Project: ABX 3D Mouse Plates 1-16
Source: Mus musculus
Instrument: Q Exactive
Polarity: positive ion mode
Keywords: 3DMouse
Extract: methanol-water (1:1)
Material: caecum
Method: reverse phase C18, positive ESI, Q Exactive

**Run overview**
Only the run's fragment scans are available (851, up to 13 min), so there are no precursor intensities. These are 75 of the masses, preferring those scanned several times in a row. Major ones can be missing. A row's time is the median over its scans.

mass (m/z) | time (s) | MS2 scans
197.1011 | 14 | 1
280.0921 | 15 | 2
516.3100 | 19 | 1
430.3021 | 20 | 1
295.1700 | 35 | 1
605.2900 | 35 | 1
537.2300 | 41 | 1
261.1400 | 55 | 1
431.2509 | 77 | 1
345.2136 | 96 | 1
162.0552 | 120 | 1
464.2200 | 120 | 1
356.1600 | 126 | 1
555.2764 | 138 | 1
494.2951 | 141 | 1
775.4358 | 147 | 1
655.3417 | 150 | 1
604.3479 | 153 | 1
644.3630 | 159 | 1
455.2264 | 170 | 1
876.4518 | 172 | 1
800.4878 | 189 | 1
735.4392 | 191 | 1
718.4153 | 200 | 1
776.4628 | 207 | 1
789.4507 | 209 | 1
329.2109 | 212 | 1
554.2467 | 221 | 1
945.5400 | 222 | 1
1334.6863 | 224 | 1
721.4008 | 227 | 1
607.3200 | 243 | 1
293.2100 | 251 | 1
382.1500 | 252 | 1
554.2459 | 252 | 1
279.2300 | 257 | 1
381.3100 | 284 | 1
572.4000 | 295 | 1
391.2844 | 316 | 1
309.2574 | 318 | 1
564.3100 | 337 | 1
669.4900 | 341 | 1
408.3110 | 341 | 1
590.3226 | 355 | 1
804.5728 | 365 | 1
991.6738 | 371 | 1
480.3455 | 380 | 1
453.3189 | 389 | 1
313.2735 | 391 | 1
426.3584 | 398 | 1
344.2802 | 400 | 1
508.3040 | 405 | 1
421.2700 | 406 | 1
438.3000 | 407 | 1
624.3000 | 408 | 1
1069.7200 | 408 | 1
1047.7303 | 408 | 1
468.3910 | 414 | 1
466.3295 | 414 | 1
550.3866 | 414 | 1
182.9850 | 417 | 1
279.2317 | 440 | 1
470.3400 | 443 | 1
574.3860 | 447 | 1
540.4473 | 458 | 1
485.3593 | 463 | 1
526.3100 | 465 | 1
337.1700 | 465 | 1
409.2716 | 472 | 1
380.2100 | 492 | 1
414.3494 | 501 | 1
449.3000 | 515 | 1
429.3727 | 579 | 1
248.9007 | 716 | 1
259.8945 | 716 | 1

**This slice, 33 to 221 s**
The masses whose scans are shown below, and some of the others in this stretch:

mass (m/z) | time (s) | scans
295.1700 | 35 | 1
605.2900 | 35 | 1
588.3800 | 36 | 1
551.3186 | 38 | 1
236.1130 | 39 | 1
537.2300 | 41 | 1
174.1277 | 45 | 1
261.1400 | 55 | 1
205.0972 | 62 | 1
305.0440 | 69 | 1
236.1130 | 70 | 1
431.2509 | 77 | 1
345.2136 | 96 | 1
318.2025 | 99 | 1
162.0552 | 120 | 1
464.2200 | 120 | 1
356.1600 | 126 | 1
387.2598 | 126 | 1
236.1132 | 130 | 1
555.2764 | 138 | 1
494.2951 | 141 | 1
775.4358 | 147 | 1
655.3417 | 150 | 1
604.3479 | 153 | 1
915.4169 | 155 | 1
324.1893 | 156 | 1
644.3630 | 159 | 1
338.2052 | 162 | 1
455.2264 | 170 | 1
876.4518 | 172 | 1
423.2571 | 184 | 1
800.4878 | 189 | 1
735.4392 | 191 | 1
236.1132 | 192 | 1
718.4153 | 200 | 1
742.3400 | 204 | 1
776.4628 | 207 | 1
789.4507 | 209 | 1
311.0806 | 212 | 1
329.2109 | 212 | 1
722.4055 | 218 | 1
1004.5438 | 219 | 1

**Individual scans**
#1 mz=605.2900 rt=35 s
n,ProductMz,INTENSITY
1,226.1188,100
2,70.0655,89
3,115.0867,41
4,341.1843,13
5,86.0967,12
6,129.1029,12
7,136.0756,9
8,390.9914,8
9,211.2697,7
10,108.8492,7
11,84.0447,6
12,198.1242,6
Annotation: Ion C28H41N6O9+, likely [M+H]+ of C28H40N6O9; structure open. (p = 0.97). Class: Polypeptides.
Peak formulas, by exact mass: 226.1188 C10H16N3O3+ | 198.1242 C9H16N3O2+ | 136.0756 C8H10NO+ | 129.1029 C6H13N2O+ | 115.0867 C5H11N2O+ | 86.0967 C5H12N+ | 84.0447 C4H6NO+ | 70.0655 C4H8N+
Chance of each structure for C28H40N6O9 [M+H]+: CC(O)C(N)C(=O)NC(Cc1ccc(O)cc1)C(=O)N1CCCC1C(=O)NC(CCC(N)=O)C(=O)N1CCCC1C(=O)O (in silico) (0.08) | CC(O)C(NC(=O)C(N)Cc1ccc(O)cc1)C(=O)N1CCCC1C(=O)NC(CCC(N)=O)C(=O)N1CCCC1C(=O)O (in silico) (0.04) | something else (0.88)

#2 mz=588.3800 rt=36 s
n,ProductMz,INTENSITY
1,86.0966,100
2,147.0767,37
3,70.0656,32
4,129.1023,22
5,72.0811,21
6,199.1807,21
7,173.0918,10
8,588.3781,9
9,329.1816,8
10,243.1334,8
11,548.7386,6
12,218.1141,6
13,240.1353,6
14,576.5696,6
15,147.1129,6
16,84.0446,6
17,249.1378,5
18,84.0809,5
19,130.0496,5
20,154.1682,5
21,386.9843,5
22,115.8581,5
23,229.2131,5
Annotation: By mass alone: 173.0918 C7H13N2O3+, 147.1129 C6H15N2O2+, 147.0767 C5H11N2O3+, 130.0496 C5H8NO3+, 129.1023 C6H13N2O+, 86.0966 C5H12N+, 84.0809 C5H10N+, 84.0446 C4H6NO+, 72.0811 C4H10N+, 70.0656 C4H8N+. Often a marker: 86.0966 (leucine or isoleucine immonium), 70.0656 (proline immonium); isomers are possible. Ranked ion formulas (unconfirmed): C36H50N3O4+, score 0.18.

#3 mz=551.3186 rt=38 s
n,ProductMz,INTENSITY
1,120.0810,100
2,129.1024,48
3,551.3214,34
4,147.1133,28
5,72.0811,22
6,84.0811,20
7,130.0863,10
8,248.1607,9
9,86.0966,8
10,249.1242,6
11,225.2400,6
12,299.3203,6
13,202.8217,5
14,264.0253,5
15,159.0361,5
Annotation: Ion formula C26H43N6O7+; adduct and structure open. (p = 0.91). Class: Polypeptides.
Peak formulas, by exact mass: 551.3214 C26H43N6O7+ precursor | 264.0253 C10H6N3O6+ | 249.1242 C13H17N2O3+ | 248.1607 C10H22N3O4+ | 147.1133 C6H15N2O2+ | 130.0863 C6H12NO2+ | 129.1024 C6H13N2O+ | 120.0810 C8H10N+ | 86.0966 C5H12N+ | 84.0811 C5H10N+ | 72.0811 C4H10N+

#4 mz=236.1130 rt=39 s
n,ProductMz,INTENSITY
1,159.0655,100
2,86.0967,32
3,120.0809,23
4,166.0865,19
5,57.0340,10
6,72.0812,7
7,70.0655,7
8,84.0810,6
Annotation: Ion formula C9H18NO6+; adduct and structure open. (p = 1.00).
Peak formulas, by exact mass: 159.0655 C7H11O4+ (C2H7NO2 lost) | 57.0340 C3H5O+

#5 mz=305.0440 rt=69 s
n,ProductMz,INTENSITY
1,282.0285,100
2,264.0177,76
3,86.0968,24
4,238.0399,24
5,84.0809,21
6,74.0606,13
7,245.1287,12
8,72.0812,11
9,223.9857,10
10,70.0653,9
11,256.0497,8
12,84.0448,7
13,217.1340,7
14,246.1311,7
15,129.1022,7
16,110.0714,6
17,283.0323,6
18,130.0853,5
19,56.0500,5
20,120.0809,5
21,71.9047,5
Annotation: By mass alone: 120.0809 C8H10N+, 86.0968 C5H12N+, 84.0809 C5H10N+, 84.0448 C4H6NO+, 74.0606 C3H8NO+, 72.0812 C4H10N+, 70.0653 C4H8N+, 56.0500 C3H6N+. Often a marker: 86.0968 (leucine or isoleucine immonium), 84.0809 (lysine or pipecolate immonium); isomers are possible.

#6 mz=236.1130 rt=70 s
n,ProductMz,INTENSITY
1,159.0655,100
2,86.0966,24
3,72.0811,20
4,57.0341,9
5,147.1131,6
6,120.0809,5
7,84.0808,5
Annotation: Ion formula C9H18NO6+; adduct and structure open. (p = 1.00).
Peak formulas, by exact mass: 159.0655 C7H11O4+ (C2H7NO2 lost) | 57.0341 C3H5O+

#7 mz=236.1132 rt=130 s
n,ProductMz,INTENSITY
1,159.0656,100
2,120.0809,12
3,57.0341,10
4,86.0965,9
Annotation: [M+NH4]+ of C9H14O6; a weak lead is triacetin, CC(=O)OCC(COC(C)=O)OC(C)=O or something close to it. (p = 0.55).
Peak formulas, by exact mass: 159.0656 C7H11O4+ (C2H7NO2 lost) | 57.0341 C3H5O+
Chance of each structure for C9H14O6 [M+NH4]+: triacetin, CC(=O)OCC(COC(C)=O)OC(C)=O (0.39) | something else (0.61)

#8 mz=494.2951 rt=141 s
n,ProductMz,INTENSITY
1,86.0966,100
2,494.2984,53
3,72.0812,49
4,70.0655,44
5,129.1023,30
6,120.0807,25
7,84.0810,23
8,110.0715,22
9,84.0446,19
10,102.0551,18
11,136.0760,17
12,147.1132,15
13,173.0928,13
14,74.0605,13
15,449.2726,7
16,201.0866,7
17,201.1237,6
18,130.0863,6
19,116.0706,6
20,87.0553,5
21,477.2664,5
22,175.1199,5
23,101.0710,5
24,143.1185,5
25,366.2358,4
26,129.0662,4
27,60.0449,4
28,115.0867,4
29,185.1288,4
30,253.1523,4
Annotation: Ion C22H41N5NaO6+, likely [M+Na]+ of C22H41N5O6; structure open. This ion alone may not settle the call. (p = 0.90).
Peak formulas, by exact mass: 494.2984 C22H41N5NaO6+ precursor | 449.2726 C21H38N4NaO5+ (CH3NO lost) | 253.1523 C11H22N2NaO3+ | 201.1237 C9H17N2O3+ | 201.0866 C8H13N2O4+ | 185.1288 C9H17N2O2+ | 173.0928 C7H13N2O3+ | 147.1132 C6H15N2O2+ | 143.1185 C7H15N2O+ | 136.0760 C8H10NO+ | 130.0863 C6H12NO2+ | 129.1023 C6H13N2O+ | 129.0662 C5H9N2O2+ | 120.0807 C8H10N+ | 116.0706 C5H10NO2+ | 115.0867 C5H11N2O+ | 110.0715 C5H8N3+ | 102.0551 C4H8NO2+ | 101.0710 C4H9N2O+ | 87.0553 C3H7N2O+ | 86.0966 C5H12N+ | 84.0810 C5H10N+ | 84.0446 C4H6NO+ | 74.0605 C3H8NO+ | 72.0812 C4H10N+ | 70.0655 C4H8N+ | 60.0449 C2H6NO+

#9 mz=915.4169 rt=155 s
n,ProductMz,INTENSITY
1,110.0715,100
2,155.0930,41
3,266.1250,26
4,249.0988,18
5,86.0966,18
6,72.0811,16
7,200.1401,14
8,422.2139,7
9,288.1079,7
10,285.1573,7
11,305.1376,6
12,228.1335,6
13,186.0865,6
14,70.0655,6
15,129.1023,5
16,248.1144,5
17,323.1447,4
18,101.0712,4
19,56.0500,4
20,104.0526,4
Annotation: By mass alone: 155.0930 C6H11N4O+, 129.1023 C6H13N2O+, 110.0715 C5H8N3+, 86.0966 C5H12N+, 72.0811 C4H10N+, 70.0655 C4H8N+. Often a marker: 110.0715 (histidine immonium), 86.0966 (leucine or isoleucine immonium); isomers are possible.

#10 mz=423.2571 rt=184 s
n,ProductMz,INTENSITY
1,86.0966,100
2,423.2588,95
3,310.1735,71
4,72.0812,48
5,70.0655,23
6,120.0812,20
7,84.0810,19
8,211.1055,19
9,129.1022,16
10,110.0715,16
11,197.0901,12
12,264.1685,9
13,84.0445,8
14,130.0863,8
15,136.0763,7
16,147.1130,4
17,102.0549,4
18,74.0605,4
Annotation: Ion C19H36N4NaO5+, likely [M+Na]+ of C19H36N4O5; structure open. (p = 0.96). Class: Polypeptides.
Peak formulas, by exact mass: 423.2588 C19H36N4NaO5+ precursor | 310.1735 C13H25N3NaO4+ | 264.1685 C12H23N3NaO2+ | 211.1055 C8H16N2NaO3+ | 197.0901 C7H14N2NaO3+ | 147.1130 C6H15N2O2+ | 136.0763 C8H10NO+ | 130.0863 C6H12NO2+ | 129.1022 C6H13N2O+ | 120.0812 C8H10N+ | 110.0715 C5H8N3+ | 102.0549 C4H8NO2+ | 86.0966 C5H12N+ | 84.0810 C5H10N+ | 84.0445 C4H6NO+ | 74.0605 C3H8NO+ | 72.0812 C4H10N+ | 70.0655 C4H8N+

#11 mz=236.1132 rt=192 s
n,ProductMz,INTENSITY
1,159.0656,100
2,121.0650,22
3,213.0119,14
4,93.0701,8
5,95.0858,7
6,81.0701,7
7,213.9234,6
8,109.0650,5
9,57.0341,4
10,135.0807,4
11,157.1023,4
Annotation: Ion formula C9H18NO6+; adduct and structure open. (p = 0.91).
Peak formulas, by exact mass: 159.0656 C7H11O4+ (C2H7NO2 lost) | 121.0650 C8H9O+ | 109.0650 C7H9O+ | 95.0858 C7H11+ | 93.0701 C7H9+ | 81.0701 C6H9+ | 57.0341 C3H5O+
Chance of each structure for C9H14O6 [M+NH4]+: triacetin, CC(=O)OCC(COC(C)=O)OC(C)=O (0.34) | something else (0.66)

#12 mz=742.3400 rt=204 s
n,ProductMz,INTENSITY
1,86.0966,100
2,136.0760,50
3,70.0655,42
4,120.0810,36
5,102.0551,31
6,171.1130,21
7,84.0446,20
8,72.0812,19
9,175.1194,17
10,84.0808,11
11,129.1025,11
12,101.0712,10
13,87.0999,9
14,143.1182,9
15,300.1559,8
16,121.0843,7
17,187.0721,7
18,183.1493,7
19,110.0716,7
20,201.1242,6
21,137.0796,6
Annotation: By mass alone: 171.1130 C8H15N2O2+, 143.1182 C7H15N2O+, 136.0760 C8H10NO+, 129.1025 C6H13N2O+, 120.0810 C8H10N+, 110.0716 C5H8N3+, 102.0551 C4H8NO2+, 101.0712 C4H9N2O+, 86.0966 C5H12N+, 84.0808 C5H10N+, 84.0446 C4H6NO+, 72.0812 C4H10N+, 70.0655 C4H8N+. Often a marker: 136.0760 (tyrosine immonium), 120.0810 (phenylalanine immonium), 86.0966 (leucine or isoleucine immonium); isomers are possible. Ranked ion formulas (unconfirmed): C34H52N3O15+, score 0.21.

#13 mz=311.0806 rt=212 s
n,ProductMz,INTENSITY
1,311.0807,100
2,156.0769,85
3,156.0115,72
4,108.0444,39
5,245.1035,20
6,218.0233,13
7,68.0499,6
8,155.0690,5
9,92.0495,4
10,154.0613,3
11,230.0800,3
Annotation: Level 2: Sulfadimethoxine | C12H14N4O4S | [M+H]+ | COc1cc(NS(=O)(=O)c2ccc(N)cc2)nc(OC)n1 A positional isomer or stereoisomer could give the same spectrum. Class: Benzenoids / Benzene and substituted derivatives.
Peak formulas, by exact mass: 311.0807 C12H15N4O4S+ precursor | 245.1035 C12H13N4O2+ (H2O2S lost) | 218.0233 C6H8N3O4S+ (*S(=O)(=O)Nc1cc(OC)nc(OC)n1) | 156.0769 C6H10N3O2+ (*Nc1cc(OC)nc(OC)n1) | 156.0115 C6H6NO2S+ (*S(=O)(=O)c1ccc(N)cc1) | 154.0613 C6H8N3O2+ (*Nc1cc(OC)nc(OC)n1) | 108.0444 C6H6NO+ | 92.0495 C6H6N+ (*c1ccc(N)cc1)

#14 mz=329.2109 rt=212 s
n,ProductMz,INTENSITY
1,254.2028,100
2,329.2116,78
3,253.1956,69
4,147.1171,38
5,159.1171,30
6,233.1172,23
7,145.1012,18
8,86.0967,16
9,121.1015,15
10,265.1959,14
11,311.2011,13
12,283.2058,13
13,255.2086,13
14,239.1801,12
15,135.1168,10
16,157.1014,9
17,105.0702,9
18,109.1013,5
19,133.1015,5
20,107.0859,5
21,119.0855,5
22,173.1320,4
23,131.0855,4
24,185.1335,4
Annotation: Precursor ion composition C21H29O3+; no structure assigned.
Peak formulas, by exact mass: 329.2116 C21H29O3+ precursor | 311.2011 C21H27O2+ (H2O lost) | 283.2058 C20H27O+ (CH2O2 lost) | 265.1959 C20H25+ (CH2O2 + H2O lost) | 254.2028 C19H26+• | 253.1956 C19H25+ (C2H4O3 lost) | 239.1801 C18H23+ (C3H6O3 lost) | 233.1172 C14H17O3+ (C7H12 lost) | 185.1335 C14H17+ | 173.1320 C13H17+ | 159.1171 C12H15+ | 157.1014 C12H13+ | 147.1171 C11H15+ | 145.1012 C11H13+ | 135.1168 C10H15+ | 133.1015 C10H13+ | 131.0855 C10H11+ | 121.1015 C9H13+ | 119.0855 C9H11+ | 109.1013 C8H13+ | 107.0859 C8H11+ | 105.0702 C8H9+

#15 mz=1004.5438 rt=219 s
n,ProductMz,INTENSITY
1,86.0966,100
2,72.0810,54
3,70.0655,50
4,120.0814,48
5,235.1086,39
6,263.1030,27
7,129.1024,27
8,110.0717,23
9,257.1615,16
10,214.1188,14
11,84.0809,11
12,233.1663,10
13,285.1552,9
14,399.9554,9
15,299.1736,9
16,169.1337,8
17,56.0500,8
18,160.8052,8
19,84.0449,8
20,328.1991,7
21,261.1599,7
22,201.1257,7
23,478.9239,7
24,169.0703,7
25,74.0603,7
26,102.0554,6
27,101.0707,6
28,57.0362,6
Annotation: By mass alone: 169.1337 C9H17N2O+, 129.1024 C6H13N2O+, 120.0814 C8H10N+, 102.0554 C4H8NO2+, 101.0707 C4H9N2O+, 86.0966 C5H12N+, 84.0809 C5H10N+, 84.0449 C4H6NO+, 74.0603 C3H8NO+, 72.0810 C4H10N+, 70.0655 C4H8N+, 56.0500 C3H6N+. Often a marker: 120.0814 (phenylalanine immonium), 86.0966 (leucine or isoleucine immonium), 70.0655 (proline immonium); isomers are possible.

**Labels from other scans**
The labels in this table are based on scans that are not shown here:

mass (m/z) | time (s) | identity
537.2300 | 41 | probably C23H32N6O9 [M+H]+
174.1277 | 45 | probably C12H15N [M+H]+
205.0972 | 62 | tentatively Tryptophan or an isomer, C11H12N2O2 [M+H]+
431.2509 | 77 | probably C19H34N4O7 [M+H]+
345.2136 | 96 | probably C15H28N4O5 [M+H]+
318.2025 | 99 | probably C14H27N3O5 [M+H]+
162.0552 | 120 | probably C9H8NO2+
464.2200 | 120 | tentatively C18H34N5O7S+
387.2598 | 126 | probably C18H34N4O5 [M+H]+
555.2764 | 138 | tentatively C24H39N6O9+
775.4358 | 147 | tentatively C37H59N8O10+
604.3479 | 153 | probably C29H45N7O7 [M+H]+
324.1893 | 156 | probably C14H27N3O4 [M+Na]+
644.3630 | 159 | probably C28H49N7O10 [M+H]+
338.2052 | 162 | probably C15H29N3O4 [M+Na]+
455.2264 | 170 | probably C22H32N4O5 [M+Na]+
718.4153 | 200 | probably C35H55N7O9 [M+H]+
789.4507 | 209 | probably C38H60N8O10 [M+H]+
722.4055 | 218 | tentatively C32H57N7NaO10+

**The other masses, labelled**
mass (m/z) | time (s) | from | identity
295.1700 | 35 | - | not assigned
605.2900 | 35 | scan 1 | probably C28H40N6O9 [M+H]+
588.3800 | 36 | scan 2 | not assigned
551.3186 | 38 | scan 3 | C26H43N6O7+
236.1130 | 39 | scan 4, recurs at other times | C9H18NO6+ (perhaps background, or a peak's tail)
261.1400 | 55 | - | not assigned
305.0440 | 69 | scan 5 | not assigned
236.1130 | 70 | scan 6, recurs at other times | C9H18NO6+ (perhaps background, or a peak's tail)
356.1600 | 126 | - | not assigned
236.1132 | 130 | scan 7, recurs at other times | tentatively triacetin or an isomer, C9H14O6 [M+NH4]+ (perhaps background, or a peak's tail)
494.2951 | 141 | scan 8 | probably C22H41N5O6 [M+Na]+
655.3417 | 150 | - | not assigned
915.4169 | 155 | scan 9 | not assigned
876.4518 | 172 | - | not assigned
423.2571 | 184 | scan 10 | probably C19H36N4O5 [M+Na]+
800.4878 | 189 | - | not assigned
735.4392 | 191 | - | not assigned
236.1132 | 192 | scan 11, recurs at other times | C9H18NO6+ (perhaps background, or a peak's tail)
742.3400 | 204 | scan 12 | not assigned
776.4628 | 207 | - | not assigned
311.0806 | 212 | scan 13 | putatively Sulfadimethoxine, C12H14N4O4S [M+H]+, often an added standard
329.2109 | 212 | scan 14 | C21H29O3+
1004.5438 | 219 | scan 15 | not assigned